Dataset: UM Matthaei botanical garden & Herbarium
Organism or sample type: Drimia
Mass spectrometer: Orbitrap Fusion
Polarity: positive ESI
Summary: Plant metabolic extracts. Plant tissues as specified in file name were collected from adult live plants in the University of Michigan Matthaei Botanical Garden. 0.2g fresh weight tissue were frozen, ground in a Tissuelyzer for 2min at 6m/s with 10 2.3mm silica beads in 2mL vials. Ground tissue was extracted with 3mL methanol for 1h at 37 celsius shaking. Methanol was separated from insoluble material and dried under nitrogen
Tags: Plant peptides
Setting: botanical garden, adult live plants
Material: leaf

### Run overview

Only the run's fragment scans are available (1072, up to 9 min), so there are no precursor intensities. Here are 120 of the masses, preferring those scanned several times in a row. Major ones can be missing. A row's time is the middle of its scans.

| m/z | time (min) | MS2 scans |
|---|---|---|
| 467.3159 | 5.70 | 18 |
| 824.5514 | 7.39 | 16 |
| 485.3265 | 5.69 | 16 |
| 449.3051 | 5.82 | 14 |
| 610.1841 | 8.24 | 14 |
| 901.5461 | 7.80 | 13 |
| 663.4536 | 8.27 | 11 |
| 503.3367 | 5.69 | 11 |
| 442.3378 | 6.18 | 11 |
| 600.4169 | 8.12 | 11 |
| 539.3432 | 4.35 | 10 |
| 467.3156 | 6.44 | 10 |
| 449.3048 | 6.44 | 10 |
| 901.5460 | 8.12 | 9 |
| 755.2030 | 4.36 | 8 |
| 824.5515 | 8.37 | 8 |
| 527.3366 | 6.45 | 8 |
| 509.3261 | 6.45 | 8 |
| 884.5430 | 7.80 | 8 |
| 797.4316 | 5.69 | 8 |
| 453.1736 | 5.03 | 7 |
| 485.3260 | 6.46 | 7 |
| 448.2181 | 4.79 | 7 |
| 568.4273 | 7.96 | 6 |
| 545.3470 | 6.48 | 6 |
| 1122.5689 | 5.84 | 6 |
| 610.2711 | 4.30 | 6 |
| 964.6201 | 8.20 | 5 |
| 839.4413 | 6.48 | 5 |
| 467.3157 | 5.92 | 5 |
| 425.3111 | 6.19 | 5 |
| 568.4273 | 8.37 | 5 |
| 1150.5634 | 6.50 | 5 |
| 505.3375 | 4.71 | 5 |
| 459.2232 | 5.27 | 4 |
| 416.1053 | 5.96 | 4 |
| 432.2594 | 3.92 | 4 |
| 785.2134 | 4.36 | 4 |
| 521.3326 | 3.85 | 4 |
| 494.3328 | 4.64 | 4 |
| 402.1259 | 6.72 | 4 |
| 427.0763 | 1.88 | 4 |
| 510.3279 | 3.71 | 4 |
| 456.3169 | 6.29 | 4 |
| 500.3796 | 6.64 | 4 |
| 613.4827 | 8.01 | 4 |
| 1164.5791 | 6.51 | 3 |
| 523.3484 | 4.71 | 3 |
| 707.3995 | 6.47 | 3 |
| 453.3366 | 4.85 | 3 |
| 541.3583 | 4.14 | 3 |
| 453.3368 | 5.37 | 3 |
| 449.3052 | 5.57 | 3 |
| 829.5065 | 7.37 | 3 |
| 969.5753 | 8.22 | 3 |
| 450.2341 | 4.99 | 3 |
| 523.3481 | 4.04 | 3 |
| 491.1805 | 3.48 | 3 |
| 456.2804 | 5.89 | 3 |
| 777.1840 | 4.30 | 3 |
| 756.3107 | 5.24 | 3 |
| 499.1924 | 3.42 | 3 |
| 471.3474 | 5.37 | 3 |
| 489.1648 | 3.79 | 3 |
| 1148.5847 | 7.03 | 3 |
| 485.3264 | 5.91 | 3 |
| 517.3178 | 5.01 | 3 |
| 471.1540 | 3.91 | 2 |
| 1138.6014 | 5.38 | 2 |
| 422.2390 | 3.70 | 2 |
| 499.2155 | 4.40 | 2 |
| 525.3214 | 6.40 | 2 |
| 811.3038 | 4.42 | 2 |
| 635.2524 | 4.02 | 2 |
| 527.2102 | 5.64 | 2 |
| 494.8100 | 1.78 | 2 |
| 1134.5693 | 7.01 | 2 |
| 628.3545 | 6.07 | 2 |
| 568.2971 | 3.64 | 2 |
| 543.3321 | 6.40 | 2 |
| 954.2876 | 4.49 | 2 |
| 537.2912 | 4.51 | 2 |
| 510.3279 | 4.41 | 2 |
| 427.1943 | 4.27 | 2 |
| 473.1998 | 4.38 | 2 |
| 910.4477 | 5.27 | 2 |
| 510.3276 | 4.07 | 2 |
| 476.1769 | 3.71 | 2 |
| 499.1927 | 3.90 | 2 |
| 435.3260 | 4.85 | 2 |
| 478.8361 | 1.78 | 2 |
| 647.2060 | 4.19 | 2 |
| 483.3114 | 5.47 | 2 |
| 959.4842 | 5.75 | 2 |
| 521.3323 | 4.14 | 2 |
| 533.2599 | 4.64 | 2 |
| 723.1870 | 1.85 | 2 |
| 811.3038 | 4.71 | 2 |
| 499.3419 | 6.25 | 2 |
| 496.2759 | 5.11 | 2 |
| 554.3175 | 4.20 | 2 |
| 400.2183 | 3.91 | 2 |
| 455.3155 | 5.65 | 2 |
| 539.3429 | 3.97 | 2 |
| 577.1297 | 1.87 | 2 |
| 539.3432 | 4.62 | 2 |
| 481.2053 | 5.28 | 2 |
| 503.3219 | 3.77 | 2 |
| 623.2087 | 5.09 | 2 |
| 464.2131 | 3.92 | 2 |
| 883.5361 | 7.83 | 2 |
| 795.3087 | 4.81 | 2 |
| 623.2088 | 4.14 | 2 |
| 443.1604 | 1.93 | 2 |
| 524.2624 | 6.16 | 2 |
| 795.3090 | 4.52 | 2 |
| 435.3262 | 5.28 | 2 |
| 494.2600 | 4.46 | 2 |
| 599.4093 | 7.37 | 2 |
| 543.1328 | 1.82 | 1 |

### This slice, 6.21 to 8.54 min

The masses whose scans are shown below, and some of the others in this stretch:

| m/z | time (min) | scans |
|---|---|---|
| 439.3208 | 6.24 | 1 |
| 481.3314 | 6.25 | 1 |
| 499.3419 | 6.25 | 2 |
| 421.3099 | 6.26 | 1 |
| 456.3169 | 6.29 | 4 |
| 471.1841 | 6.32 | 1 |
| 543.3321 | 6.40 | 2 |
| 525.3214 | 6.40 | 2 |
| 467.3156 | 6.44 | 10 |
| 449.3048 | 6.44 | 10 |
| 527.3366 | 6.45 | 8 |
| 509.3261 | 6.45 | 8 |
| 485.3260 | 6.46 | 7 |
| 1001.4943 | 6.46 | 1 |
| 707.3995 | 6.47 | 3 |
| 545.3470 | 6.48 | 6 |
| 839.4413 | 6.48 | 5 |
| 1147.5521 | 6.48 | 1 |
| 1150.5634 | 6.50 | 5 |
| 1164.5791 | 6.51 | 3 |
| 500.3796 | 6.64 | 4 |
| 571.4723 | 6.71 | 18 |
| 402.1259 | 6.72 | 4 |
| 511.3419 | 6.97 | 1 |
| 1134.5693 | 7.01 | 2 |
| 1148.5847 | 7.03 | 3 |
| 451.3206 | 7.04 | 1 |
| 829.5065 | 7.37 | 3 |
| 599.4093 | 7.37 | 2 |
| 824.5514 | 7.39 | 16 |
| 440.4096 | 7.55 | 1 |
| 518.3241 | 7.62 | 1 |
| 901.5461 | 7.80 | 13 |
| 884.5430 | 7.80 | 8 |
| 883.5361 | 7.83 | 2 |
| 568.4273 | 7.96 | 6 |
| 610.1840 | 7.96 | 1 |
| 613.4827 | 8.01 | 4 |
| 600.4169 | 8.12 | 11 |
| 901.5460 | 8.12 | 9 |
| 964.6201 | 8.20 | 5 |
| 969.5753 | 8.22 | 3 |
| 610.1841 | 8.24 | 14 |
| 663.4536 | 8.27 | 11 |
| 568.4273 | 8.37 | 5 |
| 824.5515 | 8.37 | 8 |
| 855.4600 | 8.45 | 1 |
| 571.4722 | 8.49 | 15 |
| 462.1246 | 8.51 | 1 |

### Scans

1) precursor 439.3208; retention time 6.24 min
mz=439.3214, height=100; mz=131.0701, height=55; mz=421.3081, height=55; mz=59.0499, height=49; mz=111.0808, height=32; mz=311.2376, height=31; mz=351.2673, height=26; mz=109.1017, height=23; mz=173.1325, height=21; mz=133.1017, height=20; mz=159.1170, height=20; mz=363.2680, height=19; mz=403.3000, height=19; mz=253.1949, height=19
Ion formula probably C29H43O3+.
Annotated peaks:
  m/z 439.3214 C29H43O3+ (precursor)
  m/z 403.3000 C29H39O+ (loss of 2 H2O)
  m/z 363.2680 C26H35O+ (loss of C3H8O2)
  m/z 351.2673 C25H35O+ (loss of C4H8O2)
  m/z 311.2376 C22H31O+
  m/z 253.1949 C19H25+
  m/z 173.1325 C13H17+
  m/z 159.1170 C12H15+
  m/z 133.1017 C10H13+
  m/z 131.0701 C6H11O3+
  m/z 111.0808 C7H11O+
  m/z 109.1017 C8H13+
  m/z 59.0499 C3H7O+

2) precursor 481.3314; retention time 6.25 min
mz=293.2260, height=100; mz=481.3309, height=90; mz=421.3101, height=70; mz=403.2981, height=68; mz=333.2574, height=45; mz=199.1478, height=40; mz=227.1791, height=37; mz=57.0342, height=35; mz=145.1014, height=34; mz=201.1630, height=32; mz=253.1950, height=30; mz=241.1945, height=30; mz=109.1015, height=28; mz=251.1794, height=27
The ion is best explained as C31H45O4+.
Annotated peaks:
  m/z 481.3309 C31H45O4+ (precursor)
  m/z 421.3101 C29H41O2+ (loss of C2H4O2)
  m/z 403.2981 C29H39O+ (loss of C2H6O3)
  m/z 333.2574 C25H33+
  m/z 293.2260 C22H29+
  m/z 253.1950 C19H25+
  m/z 251.1794 C19H23+
  m/z 241.1945 C18H25+
  m/z 227.1791 C17H23+
  m/z 201.1630 C15H21+
  m/z 199.1478 C15H19+
  m/z 145.1014 C11H13+
  m/z 109.1015 C8H13+
  m/z 57.0342 C3H5O+

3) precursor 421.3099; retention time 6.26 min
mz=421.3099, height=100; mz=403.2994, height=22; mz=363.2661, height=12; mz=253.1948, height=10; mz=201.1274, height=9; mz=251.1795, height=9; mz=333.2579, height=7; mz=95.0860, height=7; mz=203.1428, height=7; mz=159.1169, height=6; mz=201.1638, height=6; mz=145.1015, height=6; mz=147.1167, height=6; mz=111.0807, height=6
Ion formula probably C29H41O2+.
Annotated peaks:
  m/z 421.3099 C29H41O2+ (precursor)
  m/z 403.2994 C29H39O+ (loss of H2O)
  m/z 333.2579 C25H33+ (loss of C4H8O2)
  m/z 253.1948 C19H25+
  m/z 251.1795 C19H23+
  m/z 203.1428 C14H19O+
  m/z 201.1638 C15H21+
  m/z 201.1274 C14H17O+
  m/z 159.1169 C12H15+
  m/z 147.1167 C11H15+
  m/z 145.1015 C11H13+
  m/z 111.0807 C7H11O+
  m/z 95.0860 C7H11+
Possible structures for C29H40O2 [M+H]+ (probability):
  CC(C)c1ccc(C=C2CC3C4CCC5CC(O)CCC5(C)C4CCC3(C)C2=O)cc1: 0.14
  none of these: 0.86

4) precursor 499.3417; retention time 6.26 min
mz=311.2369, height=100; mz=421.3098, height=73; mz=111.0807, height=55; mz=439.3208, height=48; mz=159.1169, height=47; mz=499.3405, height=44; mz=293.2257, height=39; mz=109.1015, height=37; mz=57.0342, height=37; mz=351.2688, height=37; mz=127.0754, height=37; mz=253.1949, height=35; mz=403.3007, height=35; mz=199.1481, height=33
The ion is C31H47O5+.
Annotated peaks:
  m/z 499.3405 C31H47O5+ (precursor)
  m/z 439.3208 C29H43O3+ (loss of C2H4O2)
  m/z 421.3098 C29H41O2+ (loss of C2H6O3)
  m/z 403.3007 C29H39O+
  m/z 351.2688 C25H35O+
  m/z 311.2369 C22H31O+
  m/z 293.2257 C22H29+
  m/z 253.1949 C19H25+
  m/z 199.1481 C15H19+
  m/z 159.1169 C12H15+
  m/z 127.0754 C7H11O2+
  m/z 111.0807 C7H11O+
  m/z 109.1015 C8H13+
  m/z 57.0342 C3H5O+

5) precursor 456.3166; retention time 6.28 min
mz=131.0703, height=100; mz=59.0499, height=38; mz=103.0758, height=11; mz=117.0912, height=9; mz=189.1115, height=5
Ion C21H46NO9+, likely [M+NH4]+ of C21H42O9; structure open. Class: Organooxygen compounds.
Annotated peaks:
  m/z 189.1115 C9H17O4+
  m/z 131.0703 C6H11O3+
  m/z 117.0912 C6H13O2+
  m/z 103.0758 C5H11O2+
  m/z 59.0499 C3H7O+
Possible structures for C21H42O9 [M+NH4]+ (probability):
  CC(O)COC(C)COC(C)COC(C)COC(C)COC(C)COC(C)C(=O)O (in silico): 0.15
  CC(O)COC(C)COC(C)COC(C)COC(C)COC(C)COCCC(=O)O: 0.05
  none of these: 0.80

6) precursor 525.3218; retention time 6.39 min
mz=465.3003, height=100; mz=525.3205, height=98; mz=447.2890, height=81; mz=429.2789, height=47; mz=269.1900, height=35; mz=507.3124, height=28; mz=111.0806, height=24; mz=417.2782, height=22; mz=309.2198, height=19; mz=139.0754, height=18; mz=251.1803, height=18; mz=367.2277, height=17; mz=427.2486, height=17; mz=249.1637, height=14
The ion is C32H45O6+.
Annotated peaks:
  m/z 525.3205 C32H45O6+ (precursor)
  m/z 507.3124 C32H43O5+ (loss of H2O)
  m/z 465.3003 C30H41O4+ (loss of C2H4O2)
  m/z 447.2890 C30H39O3+ (loss of C2H6O3)
  m/z 429.2789 C30H37O2+
  m/z 427.2486 C26H35O5+ (loss of C6H10O)
  m/z 417.2782 C29H37O2+
  m/z 367.2277 C24H31O3+
  m/z 269.1900 C19H25O+
  m/z 251.1803 C19H23+
  m/z 249.1637 C19H21+
  m/z 139.0754 C8H11O2+
  m/z 111.0806 C7H11O+

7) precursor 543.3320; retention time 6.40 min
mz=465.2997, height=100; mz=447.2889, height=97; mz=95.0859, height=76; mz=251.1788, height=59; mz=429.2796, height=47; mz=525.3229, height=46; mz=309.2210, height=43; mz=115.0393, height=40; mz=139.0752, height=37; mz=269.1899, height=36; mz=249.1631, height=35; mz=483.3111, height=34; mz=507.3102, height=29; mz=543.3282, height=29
The ion is C32H47O7+.
Annotated peaks:
  m/z 543.3282 C32H47O7+ (precursor)
  m/z 525.3229 C32H45O6+ (loss of H2O)
  m/z 507.3102 C32H43O5+ (loss of 2 H2O)
  m/z 483.3111 C30H43O5+ (loss of C2H4O2)
  m/z 465.2997 C30H41O4+ (loss of C2H6O3)
  m/z 447.2889 C30H39O3+
  m/z 429.2796 C30H37O2+
  m/z 309.2210 C22H29O+
  m/z 269.1899 C19H25O+
  m/z 251.1788 C19H23+
  m/z 249.1631 C19H21+
  m/z 139.0752 C8H11O2+
  m/z 115.0393 C5H7O3+
  m/z 95.0859 C7H11+

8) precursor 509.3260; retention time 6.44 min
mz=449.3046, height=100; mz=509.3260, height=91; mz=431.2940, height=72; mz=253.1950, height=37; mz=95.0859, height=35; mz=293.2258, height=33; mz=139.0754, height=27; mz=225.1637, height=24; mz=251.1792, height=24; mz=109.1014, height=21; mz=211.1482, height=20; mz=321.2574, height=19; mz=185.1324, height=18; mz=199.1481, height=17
Ion formula probably C32H45O5+.
Annotated peaks:
  m/z 509.3260 C32H45O5+ (precursor)
  m/z 449.3046 C30H41O3+ (loss of C2H4O2)
  m/z 431.2940 C30H39O2+ (loss of C2H6O3)
  m/z 321.2574 C24H33+
  m/z 293.2258 C22H29+
  m/z 253.1950 C19H25+
  m/z 251.1792 C19H23+
  m/z 225.1637 C17H21+
  m/z 211.1482 C16H19+
  m/z 199.1481 C15H19+
  m/z 185.1324 C14H17+
  m/z 139.0754 C8H11O2+
  m/z 109.1014 C8H13+
  m/z 95.0859 C7H11+

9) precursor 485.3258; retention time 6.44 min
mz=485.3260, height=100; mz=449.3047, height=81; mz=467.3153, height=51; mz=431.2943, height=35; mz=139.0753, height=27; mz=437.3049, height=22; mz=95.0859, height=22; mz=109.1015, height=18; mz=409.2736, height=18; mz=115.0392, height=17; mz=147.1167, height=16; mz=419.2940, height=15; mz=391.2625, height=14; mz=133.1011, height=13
The ion is C30H45O5+.
Annotated peaks:
  m/z 485.3260 C30H45O5+ (precursor)
  m/z 467.3153 C30H43O4+ (loss of H2O)
  m/z 449.3047 C30H41O3+ (loss of 2 H2O)
  m/z 437.3049 C29H41O3+ (loss of CH4O2)
  m/z 431.2943 C30H39O2+ (loss of 3 H2O)
  m/z 419.2940 C29H39O2+
  m/z 409.2736 C27H37O3+ (loss of C3H8O2)
  m/z 391.2625 C27H35O2+
  m/z 147.1167 C11H15+
  m/z 139.0753 C8H11O2+
  m/z 133.1011 C10H13+
  m/z 115.0392 C5H7O3+
  m/z 109.1015 C8H13+
  m/z 95.0859 C7H11+

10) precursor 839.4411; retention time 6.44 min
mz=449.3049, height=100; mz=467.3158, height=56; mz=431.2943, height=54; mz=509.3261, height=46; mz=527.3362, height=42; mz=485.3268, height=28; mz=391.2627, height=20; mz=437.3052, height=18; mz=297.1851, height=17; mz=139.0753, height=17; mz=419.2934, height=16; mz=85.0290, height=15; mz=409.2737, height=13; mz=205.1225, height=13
Ion C43H67O16+, likely [M+H]+ of C43H66O16; structure open. Class: Steroids and steroid derivatives.
Annotated peaks:
  m/z 527.3362 C32H47O6+
  m/z 509.3261 C32H45O5+
  m/z 485.3268 C30H45O5+
  m/z 467.3158 C30H43O4+
  m/z 449.3049 C30H41O3+
  m/z 437.3052 C29H41O3+
  m/z 431.2943 C30H39O2+
  m/z 419.2934 C29H39O2+
  m/z 409.2737 C27H37O3+
  m/z 391.2627 C27H35O2+
  m/z 297.1851 C20H25O2+
  m/z 205.1225 C13H17O2+
  m/z 139.0753 C8H11O2+
  m/z 85.0290 C4H5O2+

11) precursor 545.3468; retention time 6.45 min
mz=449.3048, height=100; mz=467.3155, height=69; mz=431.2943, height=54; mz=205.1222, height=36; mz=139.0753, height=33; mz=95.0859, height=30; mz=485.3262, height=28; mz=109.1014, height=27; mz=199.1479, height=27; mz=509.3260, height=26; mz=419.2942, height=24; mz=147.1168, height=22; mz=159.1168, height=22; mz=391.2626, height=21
The ion is C32H49O7+.
Annotated peaks:
  m/z 509.3260 C32H45O5+ (loss of 2 H2O)
  m/z 485.3262 C30H45O5+ (loss of C2H4O2)
  m/z 467.3155 C30H43O4+ (loss of C2H6O3)
  m/z 449.3048 C30H41O3+
  m/z 431.2943 C30H39O2+
  m/z 419.2942 C29H39O2+
  m/z 205.1222 C13H17O2+
  m/z 199.1479 C15H19+
  m/z 159.1168 C12H15+
  m/z 147.1168 C11H15+
  m/z 139.0753 C8H11O2+
  m/z 109.1014 C8H13+
  m/z 95.0859 C7H11+

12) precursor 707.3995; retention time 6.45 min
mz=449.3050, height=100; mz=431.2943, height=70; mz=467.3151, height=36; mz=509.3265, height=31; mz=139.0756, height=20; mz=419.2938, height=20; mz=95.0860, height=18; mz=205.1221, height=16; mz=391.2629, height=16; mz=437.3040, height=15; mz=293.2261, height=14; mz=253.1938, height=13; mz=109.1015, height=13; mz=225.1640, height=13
Ion C38H59O12+, likely [M+H]+ of C38H58O12; structure open.
Annotated peaks:
  m/z 509.3265 C32H45O5+
  m/z 467.3151 C30H43O4+
  m/z 449.3050 C30H41O3+
  m/z 437.3040 C29H41O3+
  m/z 419.2938 C29H39O2+
  m/z 391.2629 C27H35O2+
  m/z 293.2261 C22H29+
  m/z 225.1640 C17H21+
  m/z 205.1221 C13H17O2+
  m/z 139.0756 C8H11O2+
  m/z 109.1015 C8H13+
  m/z 95.0860 C7H11+

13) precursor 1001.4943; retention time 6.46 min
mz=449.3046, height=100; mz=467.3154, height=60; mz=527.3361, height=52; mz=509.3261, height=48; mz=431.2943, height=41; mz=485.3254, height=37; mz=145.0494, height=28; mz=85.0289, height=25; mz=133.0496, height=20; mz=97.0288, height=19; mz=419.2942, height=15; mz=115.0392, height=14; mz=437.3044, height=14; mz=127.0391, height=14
Ion formula probably C49H77O21+.
Annotated peaks:
  m/z 509.3261 C32H45O5+
  m/z 485.3254 C30H45O5+
  m/z 467.3154 C30H43O4+
  m/z 449.3046 C30H41O3+
  m/z 437.3044 C29H41O3+
  m/z 431.2943 C30H39O2+
  m/z 419.2942 C29H39O2+
  m/z 145.0494 C6H9O4+
  m/z 133.0496 C5H9O4+
  m/z 127.0391 C6H7O3+
  m/z 115.0392 C5H7O3+
  m/z 97.0288 C5H5O2+
  m/z 85.0289 C4H5O2+

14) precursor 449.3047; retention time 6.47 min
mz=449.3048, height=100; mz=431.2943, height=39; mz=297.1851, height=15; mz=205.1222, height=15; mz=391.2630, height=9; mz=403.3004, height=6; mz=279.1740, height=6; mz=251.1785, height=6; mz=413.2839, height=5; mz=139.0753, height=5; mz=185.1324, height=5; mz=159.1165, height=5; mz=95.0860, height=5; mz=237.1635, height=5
The ion is C30H41O3+.
Annotated peaks:
  m/z 449.3048 C30H41O3+ (precursor)
  m/z 431.2943 C30H39O2+ (loss of H2O)
  m/z 413.2839 C30H37O+ (loss of 2 H2O)
  m/z 403.3004 C29H39O+ (loss of CH2O2)
  m/z 391.2630 C27H35O2+ (loss of C3H6O)
  m/z 297.1851 C20H25O2+
  m/z 279.1740 C20H23O+
  m/z 251.1785 C19H23+
  m/z 237.1635 C18H21+
  m/z 205.1222 C13H17O2+
  m/z 185.1324 C14H17+
  m/z 159.1165 C12H15+
  m/z 139.0753 C8H11O2+
  m/z 95.0860 C7H11+

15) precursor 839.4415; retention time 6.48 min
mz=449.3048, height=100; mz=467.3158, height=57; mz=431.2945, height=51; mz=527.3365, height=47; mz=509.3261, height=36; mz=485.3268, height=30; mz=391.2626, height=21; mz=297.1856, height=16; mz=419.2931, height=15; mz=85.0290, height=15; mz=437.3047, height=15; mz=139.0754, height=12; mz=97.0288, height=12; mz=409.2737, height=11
Ion C43H67O16+, likely [M+H]+ of C43H66O16; structure open.
Annotated peaks:
  m/z 527.3365 C32H47O6+
  m/z 509.3261 C32H45O5+
  m/z 485.3268 C30H45O5+
  m/z 467.3158 C30H43O4+
  m/z 449.3048 C30H41O3+
  m/z 437.3047 C29H41O3+
  m/z 431.2945 C30H39O2+
  m/z 419.2931 C29H39O2+
  m/z 409.2737 C27H37O3+
  m/z 391.2626 C27H35O2+
  m/z 297.1856 C20H25O2+
  m/z 139.0754 C8H11O2+
  m/z 97.0288 C5H5O2+
  m/z 85.0290 C4H5O2+

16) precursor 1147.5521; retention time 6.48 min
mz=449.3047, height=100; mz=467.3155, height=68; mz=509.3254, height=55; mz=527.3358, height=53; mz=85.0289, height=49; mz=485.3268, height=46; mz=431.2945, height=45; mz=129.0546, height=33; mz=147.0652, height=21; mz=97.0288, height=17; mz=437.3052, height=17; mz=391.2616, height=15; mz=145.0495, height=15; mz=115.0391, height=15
The ion is C55H87O25+.
Annotated peaks:
  m/z 509.3254 C32H45O5+
  m/z 485.3268 C30H45O5+
  m/z 467.3155 C30H43O4+
  m/z 449.3047 C30H41O3+
  m/z 437.3052 C29H41O3+
  m/z 431.2945 C30H39O2+
  m/z 391.2616 C27H35O2+
  m/z 147.0652 C6H11O4+
  m/z 145.0495 C6H9O4+
  m/z 129.0546 C6H9O3+
  m/z 115.0391 C5H7O3+
  m/z 97.0288 C5H5O2+
  m/z 85.0289 C4H5O2+

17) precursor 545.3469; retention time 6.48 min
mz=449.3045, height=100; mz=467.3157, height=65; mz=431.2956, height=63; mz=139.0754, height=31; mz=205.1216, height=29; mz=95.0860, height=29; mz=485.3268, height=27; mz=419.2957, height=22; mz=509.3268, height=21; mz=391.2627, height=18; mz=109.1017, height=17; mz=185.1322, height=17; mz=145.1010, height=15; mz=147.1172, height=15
The ion is C32H49O7+.
Annotated peaks:
  m/z 509.3268 C32H45O5+ (loss of 2 H2O)
  m/z 485.3268 C30H45O5+ (loss of C2H4O2)
  m/z 467.3157 C30H43O4+ (loss of C2H6O3)
  m/z 449.3045 C30H41O3+
  m/z 431.2956 C30H39O2+
  m/z 419.2957 C29H39O2+
  m/z 205.1216 C13H17O2+
  m/z 185.1322 C14H17+
  m/z 147.1172 C11H15+
  m/z 145.1010 C11H13+
  m/z 139.0754 C8H11O2+
  m/z 109.1017 C8H13+
  m/z 95.0860 C7H11+

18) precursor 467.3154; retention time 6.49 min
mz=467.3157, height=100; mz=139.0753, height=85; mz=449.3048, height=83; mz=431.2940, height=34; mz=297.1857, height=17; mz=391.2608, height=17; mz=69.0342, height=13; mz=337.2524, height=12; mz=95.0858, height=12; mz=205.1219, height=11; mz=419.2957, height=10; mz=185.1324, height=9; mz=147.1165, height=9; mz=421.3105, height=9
The ion is C30H43O4+.
Annotated peaks:
  m/z 467.3157 C30H43O4+ (precursor)
  m/z 449.3048 C30H41O3+ (loss of H2O)
  m/z 431.2940 C30H39O2+ (loss of 2 H2O)
  m/z 421.3105 C29H41O2+ (loss of CH2O2)
  m/z 419.2957 C29H39O2+ (loss of CH4O2)
  m/z 337.2524 C24H33O+
  m/z 297.1857 C20H25O2+
  m/z 205.1219 C13H17O2+
  m/z 185.1324 C14H17+
  m/z 147.1165 C11H15+
  m/z 139.0753 C8H11O2+
  m/z 95.0858 C7H11+
  m/z 69.0342 C4H5O+

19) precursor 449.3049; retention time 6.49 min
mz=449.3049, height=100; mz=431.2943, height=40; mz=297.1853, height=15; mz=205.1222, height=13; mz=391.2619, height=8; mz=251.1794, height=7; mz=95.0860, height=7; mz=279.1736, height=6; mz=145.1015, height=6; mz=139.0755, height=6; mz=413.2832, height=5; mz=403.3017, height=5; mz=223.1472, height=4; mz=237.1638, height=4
The ion is C30H41O3+.
Annotated peaks:
  m/z 449.3049 C30H41O3+ (precursor)
  m/z 431.2943 C30H39O2+ (loss of H2O)
  m/z 413.2832 C30H37O+ (loss of 2 H2O)
  m/z 403.3017 C29H39O+ (loss of CH2O2)
  m/z 391.2619 C27H35O2+ (loss of C3H6O)
  m/z 297.1853 C20H25O2+
  m/z 279.1736 C20H23O+
  m/z 251.1794 C19H23+
  m/z 237.1638 C18H21+
  m/z 205.1222 C13H17O2+
  m/z 145.1015 C11H13+
  m/z 139.0755 C8H11O2+
  m/z 95.0860 C7H11+

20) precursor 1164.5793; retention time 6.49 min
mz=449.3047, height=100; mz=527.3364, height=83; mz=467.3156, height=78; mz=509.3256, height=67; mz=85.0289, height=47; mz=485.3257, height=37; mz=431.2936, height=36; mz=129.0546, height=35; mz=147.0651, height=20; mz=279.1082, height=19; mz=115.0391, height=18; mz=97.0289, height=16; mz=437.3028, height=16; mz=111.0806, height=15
Ion C55H90NO25+, likely [M+NH4]+ of C55H86O25; structure open.
Annotated peaks:
  m/z 509.3256 C32H45O5+
  m/z 485.3257 C30H45O5+
  m/z 467.3156 C30H43O4+
  m/z 449.3047 C30H41O3+
  m/z 431.2936 C30H39O2+
  m/z 279.1082 C11H19O8+
  m/z 147.0651 C6H11O4+
  m/z 129.0546 C6H9O3+
  m/z 115.0391 C5H7O3+
  m/z 111.0806 C7H11O+
  m/z 97.0289 C5H5O2+
  m/z 85.0289 C4H5O2+

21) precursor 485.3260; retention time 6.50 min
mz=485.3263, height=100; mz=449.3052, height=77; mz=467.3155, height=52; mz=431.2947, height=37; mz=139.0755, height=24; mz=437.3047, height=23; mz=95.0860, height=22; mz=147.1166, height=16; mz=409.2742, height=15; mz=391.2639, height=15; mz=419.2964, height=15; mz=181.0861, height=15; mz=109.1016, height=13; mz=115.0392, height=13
The ion is C30H45O5+.
Annotated peaks:
  m/z 485.3263 C30H45O5+ (precursor)
  m/z 467.3155 C30H43O4+ (loss of H2O)
  m/z 449.3052 C30H41O3+ (loss of 2 H2O)
  m/z 437.3047 C29H41O3+ (loss of CH4O2)
  m/z 431.2947 C30H39O2+ (loss of 3 H2O)
  m/z 419.2964 C29H39O2+
  m/z 409.2742 C27H37O3+ (loss of C3H8O2)
  m/z 391.2639 C27H35O2+
  m/z 181.0861 C10H13O3+
  m/z 147.1166 C11H15+
  m/z 139.0755 C8H11O2+
  m/z 115.0392 C5H7O3+
  m/z 109.1016 C8H13+
  m/z 95.0860 C7H11+

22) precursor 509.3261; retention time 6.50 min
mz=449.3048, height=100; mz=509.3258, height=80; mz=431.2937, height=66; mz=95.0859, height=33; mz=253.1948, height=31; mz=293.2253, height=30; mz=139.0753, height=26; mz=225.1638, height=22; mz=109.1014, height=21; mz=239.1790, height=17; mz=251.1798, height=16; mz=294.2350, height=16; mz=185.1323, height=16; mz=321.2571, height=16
Ion formula probably C32H45O5+.
Annotated peaks:
  m/z 509.3258 C32H45O5+ (precursor)
  m/z 449.3048 C30H41O3+ (loss of C2H4O2)
  m/z 431.2937 C30H39O2+ (loss of C2H6O3)
  m/z 321.2571 C24H33+
  m/z 294.2350 C22H30+•
  m/z 293.2253 C22H29+
  m/z 253.1948 C19H25+
  m/z 251.1798 C19H23+
  m/z 239.1790 C18H23+
  m/z 225.1638 C17H21+
  m/z 185.1323 C14H17+
  m/z 139.0753 C8H11O2+
  m/z 109.1014 C8H13+
  m/z 95.0859 C7H11+

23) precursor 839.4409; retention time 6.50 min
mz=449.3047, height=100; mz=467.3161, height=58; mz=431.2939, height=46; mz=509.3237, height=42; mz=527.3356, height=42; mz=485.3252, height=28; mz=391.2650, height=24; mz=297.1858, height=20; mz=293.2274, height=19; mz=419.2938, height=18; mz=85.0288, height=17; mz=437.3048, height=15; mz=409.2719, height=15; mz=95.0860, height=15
Ion C43H67O16+, likely [M+H]+ of C43H66O16; structure open. Class: Steroids and steroid derivatives.
Annotated peaks:
  m/z 527.3356 C32H47O6+
  m/z 485.3252 C30H45O5+
  m/z 467.3161 C30H43O4+
  m/z 449.3047 C30H41O3+
  m/z 437.3048 C29H41O3+
  m/z 431.2939 C30H39O2+
  m/z 419.2938 C29H39O2+
  m/z 391.2650 C27H35O2+
  m/z 297.1858 C20H25O2+
  m/z 293.2274 C22H29+
  m/z 95.0860 C7H11+
  m/z 85.0288 C4H5O2+

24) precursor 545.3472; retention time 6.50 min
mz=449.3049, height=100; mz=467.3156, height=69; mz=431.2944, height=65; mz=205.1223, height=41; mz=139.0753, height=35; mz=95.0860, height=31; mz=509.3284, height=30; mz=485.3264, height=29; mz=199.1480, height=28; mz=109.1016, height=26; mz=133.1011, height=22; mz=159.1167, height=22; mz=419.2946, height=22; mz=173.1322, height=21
The ion is C32H49O7+.
Annotated peaks:
  m/z 509.3284 C32H45O5+ (loss of 2 H2O)
  m/z 485.3264 C30H45O5+ (loss of C2H4O2)
  m/z 467.3156 C30H43O4+ (loss of C2H6O3)
  m/z 449.3049 C30H41O3+
  m/z 431.2944 C30H39O2+
  m/z 419.2946 C29H39O2+
  m/z 205.1223 C13H17O2+
  m/z 199.1480 C15H19+
  m/z 173.1322 C13H17+
  m/z 159.1167 C12H15+
  m/z 139.0753 C8H11O2+
  m/z 133.1011 C10H13+
  m/z 109.1016 C8H13+
  m/z 95.0860 C7H11+

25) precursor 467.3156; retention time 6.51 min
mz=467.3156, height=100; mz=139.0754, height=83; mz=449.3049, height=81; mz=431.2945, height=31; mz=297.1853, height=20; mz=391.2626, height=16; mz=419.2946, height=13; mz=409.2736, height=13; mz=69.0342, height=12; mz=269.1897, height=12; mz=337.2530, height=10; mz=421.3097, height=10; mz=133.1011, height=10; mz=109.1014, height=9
The ion is C30H43O4+.
Annotated peaks:
  m/z 467.3156 C30H43O4+ (precursor)
  m/z 449.3049 C30H41O3+ (loss of H2O)
  m/z 431.2945 C30H39O2+ (loss of 2 H2O)
  m/z 421.3097 C29H41O2+ (loss of CH2O2)
  m/z 419.2946 C29H39O2+ (loss of CH4O2)
  m/z 409.2736 C27H37O3+ (loss of C3H6O)
  m/z 391.2626 C27H35O2+ (loss of C3H8O2)
  m/z 337.2530 C24H33O+
  m/z 297.1853 C20H25O2+
  m/z 269.1897 C19H25O+
  m/z 139.0754 C8H11O2+
  m/z 133.1011 C10H13+
  m/z 109.1014 C8H13+
  m/z 69.0342 C4H5O+

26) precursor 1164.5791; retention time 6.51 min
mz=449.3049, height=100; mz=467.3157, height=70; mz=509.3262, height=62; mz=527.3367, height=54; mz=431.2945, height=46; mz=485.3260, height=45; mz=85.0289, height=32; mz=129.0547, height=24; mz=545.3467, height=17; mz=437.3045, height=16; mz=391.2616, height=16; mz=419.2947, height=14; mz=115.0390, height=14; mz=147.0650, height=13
Ion C55H90NO25+, likely [M+NH4]+ of C55H86O25; structure open.
Annotated peaks:
  m/z 509.3262 C32H45O5+
  m/z 485.3260 C30H45O5+
  m/z 467.3157 C30H43O4+
  m/z 449.3049 C30H41O3+
  m/z 437.3045 C29H41O3+
  m/z 431.2945 C30H39O2+
  m/z 419.2947 C29H39O2+
  m/z 391.2616 C27H35O2+
  m/z 147.0650 C6H11O4+
  m/z 129.0547 C6H9O3+
  m/z 115.0390 C5H7O3+
  m/z 85.0289 C4H5O2+

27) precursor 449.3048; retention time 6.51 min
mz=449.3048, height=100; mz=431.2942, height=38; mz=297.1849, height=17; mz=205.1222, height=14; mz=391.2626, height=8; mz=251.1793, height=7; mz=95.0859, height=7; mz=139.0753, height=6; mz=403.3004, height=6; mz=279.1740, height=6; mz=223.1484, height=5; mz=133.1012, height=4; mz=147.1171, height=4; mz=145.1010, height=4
The ion is C30H41O3+.
Annotated peaks:
  m/z 449.3048 C30H41O3+ (precursor)
  m/z 431.2942 C30H39O2+ (loss of H2O)
  m/z 403.3004 C29H39O+ (loss of CH2O2)
  m/z 391.2626 C27H35O2+ (loss of C3H6O)
  m/z 297.1849 C20H25O2+
  m/z 279.1740 C20H23O+
  m/z 251.1793 C19H23+
  m/z 223.1484 C17H19+
  m/z 205.1222 C13H17O2+
  m/z 147.1171 C11H15+
  m/z 145.1010 C11H13+
  m/z 139.0753 C8H11O2+
  m/z 133.1012 C10H13+
  m/z 95.0859 C7H11+

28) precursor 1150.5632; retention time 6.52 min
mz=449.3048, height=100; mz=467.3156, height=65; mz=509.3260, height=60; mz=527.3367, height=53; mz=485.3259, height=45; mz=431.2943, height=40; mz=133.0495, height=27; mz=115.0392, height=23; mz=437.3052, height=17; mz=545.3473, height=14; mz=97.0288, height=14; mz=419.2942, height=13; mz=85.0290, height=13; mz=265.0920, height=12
Ion C54H88NO25+, likely [M+NH4]+ of C54H84O25; structure open.
Annotated peaks:
  m/z 509.3260 C32H45O5+
  m/z 485.3259 C30H45O5+
  m/z 467.3156 C30H43O4+
  m/z 449.3048 C30H41O3+
  m/z 437.3052 C29H41O3+
  m/z 431.2943 C30H39O2+
  m/z 419.2942 C29H39O2+
  m/z 265.0920 C10H17O8+
  m/z 133.0495 C5H9O4+
  m/z 115.0392 C5H7O3+
  m/z 97.0288 C5H5O2+
  m/z 85.0290 C4H5O2+

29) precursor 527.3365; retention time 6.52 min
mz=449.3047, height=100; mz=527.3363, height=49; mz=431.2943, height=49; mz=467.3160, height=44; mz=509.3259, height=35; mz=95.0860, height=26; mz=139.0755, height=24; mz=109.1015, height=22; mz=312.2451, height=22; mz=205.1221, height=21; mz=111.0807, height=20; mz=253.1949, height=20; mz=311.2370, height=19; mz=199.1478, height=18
The ion is C32H47O6+.
Annotated peaks:
  m/z 527.3363 C32H47O6+ (precursor)
  m/z 509.3259 C32H45O5+ (loss of H2O)
  m/z 467.3160 C30H43O4+ (loss of C2H4O2)
  m/z 449.3047 C30H41O3+ (loss of C2H6O3)
  m/z 431.2943 C30H39O2+
  m/z 312.2451 C22H32O+•
  m/z 311.2370 C22H31O+
  m/z 253.1949 C19H25+
  m/z 205.1221 C13H17O2+
  m/z 199.1478 C15H19+
  m/z 139.0755 C8H11O2+
  m/z 111.0807 C7H11O+
  m/z 109.1015 C8H13+
  m/z 95.0860 C7H11+

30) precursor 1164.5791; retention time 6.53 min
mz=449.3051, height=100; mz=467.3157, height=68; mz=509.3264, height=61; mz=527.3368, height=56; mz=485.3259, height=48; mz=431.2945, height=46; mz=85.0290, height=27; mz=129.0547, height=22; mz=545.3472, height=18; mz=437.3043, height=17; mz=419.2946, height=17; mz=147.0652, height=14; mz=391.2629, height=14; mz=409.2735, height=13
Ion C55H90NO25+, likely [M+NH4]+ of C55H86O25; structure open.
Annotated peaks:
  m/z 509.3264 C32H45O5+
  m/z 485.3259 C30H45O5+
  m/z 467.3157 C30H43O4+
  m/z 449.3051 C30H41O3+
  m/z 437.3043 C29H41O3+
  m/z 431.2945 C30H39O2+
  m/z 419.2946 C29H39O2+
  m/z 409.2735 C27H37O3+
  m/z 391.2629 C27H35O2+
  m/z 147.0652 C6H11O4+
  m/z 129.0547 C6H9O3+
  m/z 85.0290 C4H5O2+

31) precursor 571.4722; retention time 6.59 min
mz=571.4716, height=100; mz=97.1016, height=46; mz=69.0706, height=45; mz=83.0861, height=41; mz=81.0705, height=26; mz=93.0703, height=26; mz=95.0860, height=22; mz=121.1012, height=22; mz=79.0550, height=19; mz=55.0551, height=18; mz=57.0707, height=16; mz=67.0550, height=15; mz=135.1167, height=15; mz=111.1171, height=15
The ion is C37H63O4+. Class: Glycerolipids.
Annotated peaks:
  m/z 571.4716 C37H63O4+ (precursor)
  m/z 135.1167 C10H15+
  m/z 121.1012 C9H13+
  m/z 111.1171 C8H15+
  m/z 97.1016 C7H13+
  m/z 95.0860 C7H11+
  m/z 93.0703 C7H9+
  m/z 83.0861 C6H11+
  m/z 81.0705 C6H9+
  m/z 79.0550 C6H7+
  m/z 69.0706 C5H9+
  m/z 67.0550 C5H7+
  m/z 57.0707 C4H9+
  m/z 55.0551 C4H7+

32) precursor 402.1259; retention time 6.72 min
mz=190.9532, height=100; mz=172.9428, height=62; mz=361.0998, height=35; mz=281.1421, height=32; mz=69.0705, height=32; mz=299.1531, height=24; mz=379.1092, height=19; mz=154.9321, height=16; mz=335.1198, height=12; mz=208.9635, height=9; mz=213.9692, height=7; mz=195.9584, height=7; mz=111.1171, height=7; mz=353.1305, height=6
Fragments with one fitting formula: 111.1171 C8H15+, 69.0705 C5H9+. No formula scored well. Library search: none.

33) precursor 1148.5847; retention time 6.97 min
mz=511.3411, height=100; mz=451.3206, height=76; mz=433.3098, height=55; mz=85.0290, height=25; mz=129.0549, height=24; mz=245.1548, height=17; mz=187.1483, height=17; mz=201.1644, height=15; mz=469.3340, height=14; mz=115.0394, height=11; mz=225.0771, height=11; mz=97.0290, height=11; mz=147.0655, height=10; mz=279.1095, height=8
Ion C55H90NO24+, likely [M+NH4]+ of C55H86O24; structure open.
Annotated peaks:
  m/z 511.3411 C32H47O5+
  m/z 451.3206 C30H43O3+
  m/z 433.3098 C30H41O2+
  m/z 245.1548 C16H21O2+
  m/z 225.0771 C11H13O5+
  m/z 201.1644 C15H21+
  m/z 187.1483 C14H19+
  m/z 147.0655 C6H11O4+
  m/z 129.0549 C6H9O3+
  m/z 115.0394 C5H7O3+
  m/z 97.0290 C5H5O2+
  m/z 85.0290 C4H5O2+

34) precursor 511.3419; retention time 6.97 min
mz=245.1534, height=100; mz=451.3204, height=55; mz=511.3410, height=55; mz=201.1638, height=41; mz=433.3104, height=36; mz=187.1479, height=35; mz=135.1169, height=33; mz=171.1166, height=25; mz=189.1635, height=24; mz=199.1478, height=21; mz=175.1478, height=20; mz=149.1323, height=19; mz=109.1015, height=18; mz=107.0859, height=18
The ion is C32H47O5+.
Annotated peaks:
  m/z 511.3410 C32H47O5+ (precursor)
  m/z 451.3204 C30H43O3+ (loss of C2H4O2)
  m/z 433.3104 C30H41O2+ (loss of C2H6O3)
  m/z 245.1534 C16H21O2+
  m/z 201.1638 C15H21+
  m/z 199.1478 C15H19+
  m/z 189.1635 C14H21+
  m/z 187.1479 C14H19+
  m/z 175.1478 C13H19+
  m/z 171.1166 C13H15+
  m/z 149.1323 C11H17+
  m/z 135.1169 C10H15+
  m/z 109.1015 C8H13+
  m/z 107.0859 C8H11+

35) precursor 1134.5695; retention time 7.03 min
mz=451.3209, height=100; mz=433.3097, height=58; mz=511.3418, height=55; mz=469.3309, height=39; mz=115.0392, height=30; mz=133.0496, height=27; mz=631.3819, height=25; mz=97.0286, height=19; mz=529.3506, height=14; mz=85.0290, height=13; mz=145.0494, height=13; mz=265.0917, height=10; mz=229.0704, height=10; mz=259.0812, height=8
Ion C54H88NO24+, likely [M+NH4]+ of C54H84O24; structure open.
Annotated peaks:
  m/z 631.3819 C36H55O9+
  m/z 511.3418 C32H47O5+
  m/z 469.3309 C30H45O4+
  m/z 451.3209 C30H43O3+
  m/z 433.3097 C30H41O2+
  m/z 265.0917 C10H17O8+
  m/z 259.0812 C11H15O7+
  m/z 229.0704 C10H13O6+
  m/z 145.0494 C6H9O4+
  m/z 133.0496 C5H9O4+
  m/z 115.0392 C5H7O3+
  m/z 97.0286 C5H5O2+
  m/z 85.0290 C4H5O2+

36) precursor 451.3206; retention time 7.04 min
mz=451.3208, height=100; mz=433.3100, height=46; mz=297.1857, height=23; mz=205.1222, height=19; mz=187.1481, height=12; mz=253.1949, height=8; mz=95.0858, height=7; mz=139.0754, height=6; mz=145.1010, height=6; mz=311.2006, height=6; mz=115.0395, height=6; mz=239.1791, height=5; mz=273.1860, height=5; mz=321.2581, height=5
The ion is C30H43O3+.
Annotated peaks:
  m/z 451.3208 C30H43O3+ (precursor)
  m/z 433.3100 C30H41O2+ (loss of H2O)
  m/z 321.2581 C24H33+
  m/z 311.2006 C21H27O2+
  m/z 297.1857 C20H25O2+
  m/z 273.1860 C18H25O2+
  m/z 253.1949 C19H25+
  m/z 239.1791 C18H23+
  m/z 205.1222 C13H17O2+
  m/z 187.1481 C14H19+
  m/z 145.1010 C11H13+
  m/z 139.0754 C8H11O2+
  m/z 115.0395 C5H7O3+
  m/z 95.0858 C7H11+

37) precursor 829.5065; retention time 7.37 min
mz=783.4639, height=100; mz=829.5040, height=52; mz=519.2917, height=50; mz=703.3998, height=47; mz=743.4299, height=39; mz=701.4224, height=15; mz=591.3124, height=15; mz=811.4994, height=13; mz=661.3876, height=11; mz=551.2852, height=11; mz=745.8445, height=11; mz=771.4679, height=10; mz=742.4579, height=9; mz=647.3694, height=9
Ion formula probably C42H73N2O14+. Another ion of the same compound would help confirm this.
Annotated peaks:
  m/z 829.5040 C42H73N2O14+ (precursor)
  m/z 811.4994 C42H71N2O13+ (loss of H2O)
  m/z 783.4639 C40H67N2O13+ (loss of C2H6O)
  m/z 771.4679 C39H67N2O13+ (loss of C3H6O)
  m/z 743.4299 C37H63N2O13+ (loss of C5H10O)
  m/z 703.3998 C34H59N2O13+
  m/z 701.4224 C35H61N2O12+
  m/z 591.3124 C27H47N2O12+
  m/z 551.2852 C29H43O10+
  m/z 519.2917 C24H43N2O10+

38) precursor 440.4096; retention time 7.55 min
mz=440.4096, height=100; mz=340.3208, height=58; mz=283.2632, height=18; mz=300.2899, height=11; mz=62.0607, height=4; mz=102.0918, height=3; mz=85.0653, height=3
Ion C27H54NO3+, likely [M+H]+ of C27H53NO3; structure open. Class: Fatty Acyls.
Annotated peaks:
  m/z 440.4096 C27H54NO3+ (precursor)
  m/z 340.3208 C21H42NO2+
  m/z 300.2899 C18H38NO2+
  m/z 283.2632 C18H35O2+
  m/z 102.0918 C5H12NO+
  m/z 85.0653 C5H9O+
  m/z 62.0607 C2H8NO+
Possible structures for C27H53NO3 [M+H]+ (probability):
  CCCCCCCCCCCCCCCC(=O)OCCN1C(C)(C)CC(O)CC1(C)C (in silico): 0.20
  none of these: 0.80

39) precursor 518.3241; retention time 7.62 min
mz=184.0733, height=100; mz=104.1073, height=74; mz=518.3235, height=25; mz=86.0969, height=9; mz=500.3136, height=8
Lipid: LPC 18:3 (C26H48NO7P, [M+H]+). Double-bond position and branching are not determined.
Annotated peaks:
  m/z 518.3235 C26H49NO7P+ (precursor)
  m/z 500.3136 C26H47NO6P+ (loss of H2O)
  m/z 184.0733 C5H15NO4P+
  m/z 104.1073 C5H14NO+
  m/z 86.0969 C5H12N+

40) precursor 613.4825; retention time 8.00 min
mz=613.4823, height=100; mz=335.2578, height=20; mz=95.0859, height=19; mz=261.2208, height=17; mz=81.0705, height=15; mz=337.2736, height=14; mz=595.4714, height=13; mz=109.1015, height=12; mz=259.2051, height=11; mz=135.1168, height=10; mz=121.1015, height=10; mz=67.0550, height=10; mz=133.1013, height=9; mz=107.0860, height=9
Ion C39H65O5+, likely [M+H]+ of C39H64O5; structure open. Class: Glycerolipids.
Annotated peaks:
  m/z 613.4823 C39H65O5+ (precursor)
  m/z 595.4714 C39H63O4+ (loss of H2O)
  m/z 337.2736 C21H37O3+
  m/z 335.2578 C21H35O3+
  m/z 261.2208 C18H29O+
  m/z 259.2051 C18H27O+
  m/z 135.1168 C10H15+
  m/z 133.1013 C10H13+
  m/z 121.1015 C9H13+
  m/z 109.1015 C8H13+
  m/z 107.0860 C8H11+
  m/z 95.0859 C7H11+
  m/z 81.0705 C6H9+
  m/z 67.0550 C5H7+

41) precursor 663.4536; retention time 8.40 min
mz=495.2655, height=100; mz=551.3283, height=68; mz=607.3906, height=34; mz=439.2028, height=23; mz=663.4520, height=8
Putatively Tris(2,4-di-tert-butylphenyl)phosphate (C42H63O4P, [M+H]+): CC(C)(C)c1ccc(OP(=O)(Oc2ccc(C(C)(C)C)cc2C(C)(C)C)Oc2ccc(C(C)(C)C)cc2C(C)(C)C)c(C(C)(C)C)c1.
Annotated peaks:
  m/z 663.4520 C42H64O4P+ (precursor)
  m/z 607.3906 C38H56O4P+ (loss of C4H8)
  m/z 551.3283 C34H48O4P+
  m/z 495.2655 C30H40O4P+
  m/z 439.2028 C26H32O4P+

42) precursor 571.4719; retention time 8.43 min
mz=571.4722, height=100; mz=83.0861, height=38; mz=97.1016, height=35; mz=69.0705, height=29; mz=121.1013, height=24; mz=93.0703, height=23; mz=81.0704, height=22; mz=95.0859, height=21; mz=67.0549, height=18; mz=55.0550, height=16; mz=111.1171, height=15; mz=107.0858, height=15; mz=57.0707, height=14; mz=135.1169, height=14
The ion is C37H63O4+.
Annotated peaks:
  m/z 571.4722 C37H63O4+ (precursor)
  m/z 135.1169 C10H15+
  m/z 121.1013 C9H13+
  m/z 111.1171 C8H15+
  m/z 107.0858 C8H11+
  m/z 97.1016 C7H13+
  m/z 95.0859 C7H11+
  m/z 93.0703 C7H9+
  m/z 83.0861 C6H11+
  m/z 81.0704 C6H9+
  m/z 69.0705 C5H9+
  m/z 67.0549 C5H7+
  m/z 57.0707 C4H9+
  m/z 55.0550 C4H7+

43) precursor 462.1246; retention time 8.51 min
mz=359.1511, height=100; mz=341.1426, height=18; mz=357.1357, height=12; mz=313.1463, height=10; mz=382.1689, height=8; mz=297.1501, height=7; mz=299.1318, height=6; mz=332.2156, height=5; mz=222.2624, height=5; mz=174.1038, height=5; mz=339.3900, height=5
Formula candidates: C22H25ClN3O4S+ 0.08. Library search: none.

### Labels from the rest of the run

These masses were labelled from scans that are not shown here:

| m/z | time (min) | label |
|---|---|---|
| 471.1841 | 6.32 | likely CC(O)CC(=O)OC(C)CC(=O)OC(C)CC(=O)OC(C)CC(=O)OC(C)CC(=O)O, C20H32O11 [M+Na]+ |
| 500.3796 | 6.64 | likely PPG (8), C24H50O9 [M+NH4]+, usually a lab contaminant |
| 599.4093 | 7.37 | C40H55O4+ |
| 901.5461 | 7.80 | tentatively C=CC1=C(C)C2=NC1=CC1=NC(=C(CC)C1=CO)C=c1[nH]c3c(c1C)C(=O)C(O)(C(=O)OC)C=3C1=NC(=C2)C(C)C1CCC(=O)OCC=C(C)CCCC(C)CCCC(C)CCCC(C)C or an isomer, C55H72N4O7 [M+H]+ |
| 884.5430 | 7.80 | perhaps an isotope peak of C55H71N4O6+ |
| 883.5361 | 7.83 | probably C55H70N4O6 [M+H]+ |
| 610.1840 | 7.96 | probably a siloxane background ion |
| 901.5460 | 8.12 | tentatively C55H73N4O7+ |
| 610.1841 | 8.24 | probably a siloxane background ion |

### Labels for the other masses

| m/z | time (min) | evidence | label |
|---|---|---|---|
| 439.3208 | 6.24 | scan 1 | tentatively C29H43O3+ |
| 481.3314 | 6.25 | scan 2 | C31H45O4+ |
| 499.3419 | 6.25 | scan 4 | C31H47O5+ |
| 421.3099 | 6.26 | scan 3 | tentatively C29H41O2+ |
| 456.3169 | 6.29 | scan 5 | probably C21H42O9 [M+NH4]+ |
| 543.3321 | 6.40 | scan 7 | C32H47O7+ |
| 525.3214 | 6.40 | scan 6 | C32H45O6+ |
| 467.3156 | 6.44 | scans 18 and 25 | C30H43O4+ |
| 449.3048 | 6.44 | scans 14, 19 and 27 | C30H41O3+ |
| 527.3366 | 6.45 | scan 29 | C32H47O6+ |
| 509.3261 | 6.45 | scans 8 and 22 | tentatively C32H45O5+ |
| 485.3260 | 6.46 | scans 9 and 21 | C30H45O5+ |
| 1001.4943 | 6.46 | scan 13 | tentatively C49H77O21+ |
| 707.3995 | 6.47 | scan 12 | probably C38H58O12 [M+H]+ |
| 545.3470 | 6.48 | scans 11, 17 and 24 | C32H49O7+ |
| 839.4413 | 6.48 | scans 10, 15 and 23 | probably C43H66O16 [M+H]+ |
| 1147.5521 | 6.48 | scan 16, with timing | probably [M+H]+ of the molecule that gives 1164.5791 (C55H86O25) |
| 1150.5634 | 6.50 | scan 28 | probably C54H84O25 [M+NH4]+ |
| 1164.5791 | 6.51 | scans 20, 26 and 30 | probably C55H86O25 [M+NH4]+ |
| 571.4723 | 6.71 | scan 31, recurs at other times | C37H63O4+ (perhaps background, or a peak's tail) |
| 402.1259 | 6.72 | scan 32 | unassigned |
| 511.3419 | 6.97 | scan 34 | C32H47O5+ |
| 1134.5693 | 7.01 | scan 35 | probably C54H84O24 [M+NH4]+ |
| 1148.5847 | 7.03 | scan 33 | probably C55H86O24 [M+NH4]+ |
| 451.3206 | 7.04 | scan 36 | C30H43O3+ |
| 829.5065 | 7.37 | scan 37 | tentatively C42H73N2O14+ |
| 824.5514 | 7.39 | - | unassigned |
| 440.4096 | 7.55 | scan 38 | probably C27H53NO3 [M+H]+ |
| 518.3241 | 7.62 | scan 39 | LPC 18:3, C26H48NO7P [M+H]+ |
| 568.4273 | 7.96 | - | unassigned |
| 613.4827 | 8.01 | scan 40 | probably C39H64O5 [M+H]+ |
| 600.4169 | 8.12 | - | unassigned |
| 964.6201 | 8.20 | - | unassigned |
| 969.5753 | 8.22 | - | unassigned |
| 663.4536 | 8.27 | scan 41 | putatively Tris(2,4-di-tert-butylphenyl)phosphate, C42H63O4P [M+H]+, usually a lab contaminant |
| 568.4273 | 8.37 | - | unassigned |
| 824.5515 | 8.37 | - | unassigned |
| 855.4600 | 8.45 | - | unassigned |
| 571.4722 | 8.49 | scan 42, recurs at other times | C37H63O4+ (perhaps background, or a peak's tail) |
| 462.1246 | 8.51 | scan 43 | unassigned |

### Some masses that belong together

- At 6.51 min, 2 masses probably come from one molecule, C55H86O25: 1164.5791 [M+NH4]+ and 1147.5521 [M+H]+.